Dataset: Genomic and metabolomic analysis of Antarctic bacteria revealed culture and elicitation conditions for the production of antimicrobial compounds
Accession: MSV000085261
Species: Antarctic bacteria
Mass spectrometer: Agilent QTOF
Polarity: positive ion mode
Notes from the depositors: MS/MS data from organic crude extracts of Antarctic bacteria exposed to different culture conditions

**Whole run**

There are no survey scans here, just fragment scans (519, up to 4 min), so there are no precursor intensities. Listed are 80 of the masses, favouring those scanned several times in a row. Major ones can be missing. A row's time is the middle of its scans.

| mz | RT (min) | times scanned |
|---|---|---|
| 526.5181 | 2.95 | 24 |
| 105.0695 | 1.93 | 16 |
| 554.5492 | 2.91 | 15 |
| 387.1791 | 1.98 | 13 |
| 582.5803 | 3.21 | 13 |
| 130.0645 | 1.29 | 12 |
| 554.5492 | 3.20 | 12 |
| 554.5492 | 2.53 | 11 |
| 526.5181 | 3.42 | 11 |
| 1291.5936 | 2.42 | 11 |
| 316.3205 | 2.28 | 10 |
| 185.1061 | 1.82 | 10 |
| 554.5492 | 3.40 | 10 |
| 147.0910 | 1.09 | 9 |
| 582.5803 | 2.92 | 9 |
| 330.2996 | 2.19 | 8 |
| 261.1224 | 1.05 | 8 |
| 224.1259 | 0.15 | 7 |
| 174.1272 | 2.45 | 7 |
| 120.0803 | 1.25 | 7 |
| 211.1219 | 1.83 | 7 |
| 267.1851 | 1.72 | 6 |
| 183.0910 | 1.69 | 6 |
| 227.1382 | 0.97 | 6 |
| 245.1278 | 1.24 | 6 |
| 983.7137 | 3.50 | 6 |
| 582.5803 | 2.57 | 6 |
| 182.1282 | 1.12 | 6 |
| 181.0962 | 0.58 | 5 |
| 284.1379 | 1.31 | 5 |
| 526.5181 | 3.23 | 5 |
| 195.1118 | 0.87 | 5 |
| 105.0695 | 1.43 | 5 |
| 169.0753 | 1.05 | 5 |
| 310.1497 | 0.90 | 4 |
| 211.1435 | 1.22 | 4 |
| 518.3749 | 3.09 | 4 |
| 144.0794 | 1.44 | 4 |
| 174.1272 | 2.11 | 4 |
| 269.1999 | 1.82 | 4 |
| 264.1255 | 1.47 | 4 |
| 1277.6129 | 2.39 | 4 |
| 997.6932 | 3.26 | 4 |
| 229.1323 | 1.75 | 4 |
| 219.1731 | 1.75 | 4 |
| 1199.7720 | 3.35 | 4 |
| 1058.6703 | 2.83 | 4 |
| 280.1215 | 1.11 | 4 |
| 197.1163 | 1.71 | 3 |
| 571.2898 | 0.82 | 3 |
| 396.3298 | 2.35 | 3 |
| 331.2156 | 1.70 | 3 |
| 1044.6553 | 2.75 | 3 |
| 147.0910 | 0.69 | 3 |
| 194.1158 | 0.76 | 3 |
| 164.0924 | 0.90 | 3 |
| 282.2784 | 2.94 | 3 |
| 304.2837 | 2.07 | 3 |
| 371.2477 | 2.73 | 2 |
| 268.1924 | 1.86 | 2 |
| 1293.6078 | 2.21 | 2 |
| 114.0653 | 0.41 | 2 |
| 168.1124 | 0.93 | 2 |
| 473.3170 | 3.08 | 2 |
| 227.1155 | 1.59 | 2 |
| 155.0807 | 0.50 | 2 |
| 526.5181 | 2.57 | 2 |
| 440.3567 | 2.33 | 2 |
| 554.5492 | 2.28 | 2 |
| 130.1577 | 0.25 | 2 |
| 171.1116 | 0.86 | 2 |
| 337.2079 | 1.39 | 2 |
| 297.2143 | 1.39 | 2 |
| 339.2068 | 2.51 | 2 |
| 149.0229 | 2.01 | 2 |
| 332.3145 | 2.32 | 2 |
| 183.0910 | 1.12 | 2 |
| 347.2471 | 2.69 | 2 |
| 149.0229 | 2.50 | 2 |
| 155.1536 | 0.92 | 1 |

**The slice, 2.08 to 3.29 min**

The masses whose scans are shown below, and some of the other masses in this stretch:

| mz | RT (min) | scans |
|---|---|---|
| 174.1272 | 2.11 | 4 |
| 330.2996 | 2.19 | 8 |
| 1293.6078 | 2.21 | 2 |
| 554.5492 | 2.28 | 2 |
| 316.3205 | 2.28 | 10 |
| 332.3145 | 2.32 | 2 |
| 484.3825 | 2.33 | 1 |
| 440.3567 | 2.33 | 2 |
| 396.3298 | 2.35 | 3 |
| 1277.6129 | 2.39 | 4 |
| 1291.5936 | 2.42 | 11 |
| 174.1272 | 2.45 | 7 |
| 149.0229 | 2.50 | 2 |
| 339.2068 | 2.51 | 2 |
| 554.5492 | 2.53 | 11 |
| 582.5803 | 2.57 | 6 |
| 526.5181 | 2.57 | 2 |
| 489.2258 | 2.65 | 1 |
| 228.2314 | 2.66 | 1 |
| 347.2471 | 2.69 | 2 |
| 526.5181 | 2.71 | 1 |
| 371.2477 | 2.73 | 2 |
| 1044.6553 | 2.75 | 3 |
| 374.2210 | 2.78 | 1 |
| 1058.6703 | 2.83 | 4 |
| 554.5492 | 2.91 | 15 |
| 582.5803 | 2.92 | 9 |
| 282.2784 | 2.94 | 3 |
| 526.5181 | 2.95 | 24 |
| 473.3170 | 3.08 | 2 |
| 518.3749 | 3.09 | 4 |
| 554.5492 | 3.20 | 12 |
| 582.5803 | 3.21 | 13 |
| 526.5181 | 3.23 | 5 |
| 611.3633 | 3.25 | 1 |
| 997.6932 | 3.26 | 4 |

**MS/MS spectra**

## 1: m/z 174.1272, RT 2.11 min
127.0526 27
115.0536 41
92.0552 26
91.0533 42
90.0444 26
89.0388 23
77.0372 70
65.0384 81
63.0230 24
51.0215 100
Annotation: The ion is C12H16N+.
Peak formulas, by exact mass:
- m/z 51.0215 C4H3+ (loss of C8H13N)
- m/z 63.0230 C5H3+ (loss of C7H13N)
- m/z 65.0384 C5H5+ (loss of C7H11N)
- m/z 77.0372 C6H5+ (loss of C6H11N)
- m/z 89.0388 C7H5+ (loss of C5H11N)
- m/z 91.0533 C7H7+ (loss of C5H9N)
- m/z 115.0536 C9H7+ (loss of C3H9N)

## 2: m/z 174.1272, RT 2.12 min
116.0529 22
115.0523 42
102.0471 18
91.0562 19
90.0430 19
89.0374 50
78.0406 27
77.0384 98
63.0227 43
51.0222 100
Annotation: The ion is C12H16N+.
Peak formulas, by exact mass:
- m/z 51.0222 C4H3+ (loss of C8H13N)
- m/z 63.0227 C5H3+ (loss of C7H13N)
- m/z 77.0384 C6H5+ (loss of C6H11N)
- m/z 89.0374 C7H5+ (loss of C5H11N)
- m/z 115.0523 C9H7+ (loss of C3H9N)

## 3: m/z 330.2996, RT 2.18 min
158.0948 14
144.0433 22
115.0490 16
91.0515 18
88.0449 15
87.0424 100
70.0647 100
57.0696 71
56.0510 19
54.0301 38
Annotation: The ion is C19H40NO3+.
Peak formulas, by exact mass:
- m/z 57.0696 C4H9+
- m/z 70.0647 C4H8N+
- m/z 87.0424 C4H7O2+

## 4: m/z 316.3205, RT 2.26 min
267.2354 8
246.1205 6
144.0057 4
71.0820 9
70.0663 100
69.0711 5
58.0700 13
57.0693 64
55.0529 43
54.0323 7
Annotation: The ion is C19H42NO2+.
Ranked candidates for C19H41NO2 [M+H]+:
- 2-[2-hydroxyethyl(pentadecyl)amino]ethanol, CCCCCCCCCCCCCCCN(CCO)CCO (0.26)
- something else (0.74)
Peak formulas, by exact mass:
- m/z 54.0323 C3H4N+
- m/z 55.0529 C4H7+
- m/z 57.0693 C4H9+
- m/z 69.0711 C5H9+
- m/z 70.0663 C4H8N+

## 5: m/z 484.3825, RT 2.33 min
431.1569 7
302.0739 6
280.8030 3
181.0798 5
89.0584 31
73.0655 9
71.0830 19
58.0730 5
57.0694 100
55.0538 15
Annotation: Likely formula C24H50O8 ([M+NH4]+, ion C24H54NO8+). Class: Organooxygen compounds.
Ranked candidates for C24H50O8 [M+NH4]+:
- CCCCCCCCCCOCCOCCOCCOCCOCCOCCOCCO (0.50)
- CC(C)CCCCCCCOCCOCCOCCOCCOCCOCCOCCO (0.05)
- CCCCCCCCOCCOCCOCCOCCOCCOCCOCCOCC (0.04)
- something else (0.41)
Peak formulas, by exact mass:
- m/z 55.0538 C4H7+
- m/z 57.0694 C4H9+
- m/z 73.0655 C4H9O+
- m/z 89.0584 C4H9O2+

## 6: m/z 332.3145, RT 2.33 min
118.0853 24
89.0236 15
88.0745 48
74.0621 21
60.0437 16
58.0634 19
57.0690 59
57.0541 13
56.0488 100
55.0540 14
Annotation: The ion is C19H42NO3+. Class: Organonitrogen compounds.
Ranked candidates for C19H41NO3 [M+H]+:
- CCCCCCCCCCCCCCC[N+]([O-])(CCO)CCO (in silico) (0.13)
- 2-[3-dodecoxypropyl(2-hydroxyethyl)amino]ethanol, CCCCCCCCCCCCOCCCN(CCO)CCO (0.04)
- CCCCCCCCCCCCCCOCN(CCO)CCO (in silico) (0.03)
- something else (0.80)
Peak formulas, by exact mass:
- m/z 55.0540 C4H7+
- m/z 56.0488 C3H6N+
- m/z 57.0690 C4H9+
- m/z 58.0634 C3H8N+
- m/z 60.0437 C2H6NO+
- m/z 88.0745 C4H10NO+
- m/z 89.0236 C3H5O3+
- m/z 118.0853 C5H12NO2+

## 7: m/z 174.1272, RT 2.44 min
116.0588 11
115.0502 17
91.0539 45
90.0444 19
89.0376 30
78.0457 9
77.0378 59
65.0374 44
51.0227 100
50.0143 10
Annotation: The ion is C12H16N+.
Peak formulas, by exact mass:
- m/z 51.0227 C4H3+ (loss of C8H13N)
- m/z 65.0374 C5H5+ (loss of C7H11N)
- m/z 77.0378 C6H5+ (loss of C6H11N)
- m/z 89.0376 C7H5+ (loss of C5H11N)
- m/z 91.0539 C7H7+ (loss of C5H9N)

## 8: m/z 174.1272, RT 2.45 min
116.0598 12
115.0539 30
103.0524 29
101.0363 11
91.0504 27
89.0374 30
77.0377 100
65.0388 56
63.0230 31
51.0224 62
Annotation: The ion is C12H16N+.
Peak formulas, by exact mass:
- m/z 51.0224 C4H3+ (loss of C8H13N)
- m/z 63.0230 C5H3+ (loss of C7H13N)
- m/z 65.0388 C5H5+ (loss of C7H11N)
- m/z 77.0377 C6H5+ (loss of C6H11N)
- m/z 89.0374 C7H5+ (loss of C5H11N)
- m/z 103.0524 C8H7+ (loss of C4H9N)
- m/z 115.0539 C9H7+ (loss of C3H9N)

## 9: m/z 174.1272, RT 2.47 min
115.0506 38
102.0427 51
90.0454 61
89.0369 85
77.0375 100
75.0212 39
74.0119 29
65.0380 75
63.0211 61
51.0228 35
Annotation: The ion is C12H16N+.
Peak formulas, by exact mass:
- m/z 51.0228 C4H3+ (loss of C8H13N)
- m/z 63.0211 C5H3+ (loss of C7H13N)
- m/z 65.0380 C5H5+ (loss of C7H11N)
- m/z 77.0375 C6H5+ (loss of C6H11N)
- m/z 89.0369 C7H5+ (loss of C5H11N)

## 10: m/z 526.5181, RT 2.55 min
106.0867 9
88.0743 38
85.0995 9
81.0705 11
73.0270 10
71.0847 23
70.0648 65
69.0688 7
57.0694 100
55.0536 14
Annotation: The ion is C33H68NO3+.
Peak formulas, by exact mass:
- m/z 55.0536 C4H7+
- m/z 57.0694 C4H9+
- m/z 69.0688 C5H9+
- m/z 71.0847 C5H11+
- m/z 73.0270 C3H5O2+
- m/z 81.0705 C6H9+
- m/z 85.0995 C6H13+

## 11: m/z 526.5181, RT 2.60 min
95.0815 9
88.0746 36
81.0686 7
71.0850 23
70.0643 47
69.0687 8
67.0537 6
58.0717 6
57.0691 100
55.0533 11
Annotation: The ion is C33H68NO3+.
Peak formulas, by exact mass:
- m/z 55.0533 C4H7+
- m/z 57.0691 C4H9+
- m/z 67.0537 C5H7+
- m/z 69.0687 C5H9+
- m/z 71.0850 C5H11+
- m/z 81.0686 C6H9+

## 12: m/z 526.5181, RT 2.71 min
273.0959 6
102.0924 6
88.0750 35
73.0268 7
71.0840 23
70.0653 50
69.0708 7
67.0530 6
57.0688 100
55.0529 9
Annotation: The ion is C33H68NO3+.
Peak formulas, by exact mass:
- m/z 55.0529 C4H7+
- m/z 57.0688 C4H9+
- m/z 67.0530 C5H7+
- m/z 69.0708 C5H9+
- m/z 71.0840 C5H11+
- m/z 73.0268 C3H5O2+

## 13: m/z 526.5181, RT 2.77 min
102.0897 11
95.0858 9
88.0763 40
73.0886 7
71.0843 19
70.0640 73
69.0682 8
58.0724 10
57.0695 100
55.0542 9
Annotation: The ion is C33H68NO3+.
Peak formulas, by exact mass:
- m/z 55.0542 C4H7+
- m/z 57.0695 C4H9+
- m/z 69.0682 C5H9+
- m/z 71.0843 C5H11+
- m/z 95.0858 C7H11+

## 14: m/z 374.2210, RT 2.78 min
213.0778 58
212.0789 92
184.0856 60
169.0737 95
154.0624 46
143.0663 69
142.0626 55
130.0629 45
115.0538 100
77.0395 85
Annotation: The ion is C24H28N3O+. This scan alone may not settle the call. Much of the strong signal is not assigned to this ion.

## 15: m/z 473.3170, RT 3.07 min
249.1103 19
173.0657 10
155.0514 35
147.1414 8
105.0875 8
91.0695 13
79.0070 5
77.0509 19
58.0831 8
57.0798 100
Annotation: The ion is C29H46O3P+. This scan alone may not settle the call. Much of the strong signal is not assigned to this ion.

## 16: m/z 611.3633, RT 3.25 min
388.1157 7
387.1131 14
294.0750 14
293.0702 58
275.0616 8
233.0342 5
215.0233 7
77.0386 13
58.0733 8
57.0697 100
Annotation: Likely formula C40H51O3P ([M+H]+, ion C40H52O3P+). Class: Benzene and substituted derivatives.
Ranked candidates for C40H51O3P [M+H]+:
- CC(C)(C)c1ccc(OP(=O)(Oc2ccc(C(C)(C)C)cc2C(C)(C)C)c2ccc(-c3ccccc3)cc2)c(C(C)(C)C)c1 (0.07)
- CC(C)(C)c1ccc(OP(Oc2ccccc2-c2ccccc2)Oc2ccc(C(C)(C)C)cc2C(C)(C)C)c(C(C)(C)C)c1 (in silico) (0.05)
- CC(C)(C)c1ccc(OP(Oc2ccc(-c3ccccc3)cc2)Oc2ccc(C(C)(C)C)cc2C(C)(C)C)c(C(C)(C)C)c1 (in silico) (0.03)
- something else (0.85)
Peak formulas, by exact mass:
- m/z 57.0697 C4H9+
- m/z 77.0386 C6H5+
- m/z 233.0342 C12H10O3P+
- m/z 387.1131 C24H20O3P+

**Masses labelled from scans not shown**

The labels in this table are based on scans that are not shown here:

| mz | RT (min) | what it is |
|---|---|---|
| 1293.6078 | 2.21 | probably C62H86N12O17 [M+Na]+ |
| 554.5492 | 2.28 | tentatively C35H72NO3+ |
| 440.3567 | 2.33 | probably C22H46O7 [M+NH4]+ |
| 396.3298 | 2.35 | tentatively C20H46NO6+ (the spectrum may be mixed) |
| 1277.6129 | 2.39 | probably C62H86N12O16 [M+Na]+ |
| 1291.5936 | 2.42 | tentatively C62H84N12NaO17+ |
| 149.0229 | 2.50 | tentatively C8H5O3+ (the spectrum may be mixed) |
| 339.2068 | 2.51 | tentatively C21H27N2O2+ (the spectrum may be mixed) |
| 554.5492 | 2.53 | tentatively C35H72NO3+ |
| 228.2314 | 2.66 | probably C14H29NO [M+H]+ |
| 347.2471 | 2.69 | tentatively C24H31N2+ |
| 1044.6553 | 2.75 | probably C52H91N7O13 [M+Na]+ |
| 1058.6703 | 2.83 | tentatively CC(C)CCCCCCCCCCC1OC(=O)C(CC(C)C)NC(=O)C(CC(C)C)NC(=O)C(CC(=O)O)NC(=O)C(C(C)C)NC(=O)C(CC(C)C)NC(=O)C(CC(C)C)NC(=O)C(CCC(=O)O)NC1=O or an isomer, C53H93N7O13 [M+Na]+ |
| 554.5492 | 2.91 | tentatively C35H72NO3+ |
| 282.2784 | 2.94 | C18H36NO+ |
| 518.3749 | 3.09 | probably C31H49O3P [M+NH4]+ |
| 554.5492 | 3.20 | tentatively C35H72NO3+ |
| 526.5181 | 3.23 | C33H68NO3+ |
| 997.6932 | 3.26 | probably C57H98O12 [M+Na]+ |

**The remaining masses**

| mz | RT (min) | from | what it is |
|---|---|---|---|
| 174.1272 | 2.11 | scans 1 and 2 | C12H16N+ |
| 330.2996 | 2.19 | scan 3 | C19H40NO3+ |
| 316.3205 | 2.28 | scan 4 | C19H42NO2+ |
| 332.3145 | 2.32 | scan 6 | C19H42NO3+ |
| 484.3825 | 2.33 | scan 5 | probably C24H50O8 [M+NH4]+ |
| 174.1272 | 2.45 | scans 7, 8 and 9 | C12H16N+ |
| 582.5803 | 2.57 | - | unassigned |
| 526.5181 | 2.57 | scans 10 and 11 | C33H68NO3+ |
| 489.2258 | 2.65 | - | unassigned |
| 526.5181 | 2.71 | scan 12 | C33H68NO3+ |
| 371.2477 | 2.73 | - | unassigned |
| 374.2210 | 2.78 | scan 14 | probably C24H28N3O+ (the spectrum may be mixed) |
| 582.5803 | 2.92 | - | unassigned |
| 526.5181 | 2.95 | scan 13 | C33H68NO3+ |
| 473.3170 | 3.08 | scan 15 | probably C29H46O3P+ (the spectrum may be mixed) |
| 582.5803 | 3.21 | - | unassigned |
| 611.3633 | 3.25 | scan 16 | probably C40H51O3P [M+H]+ |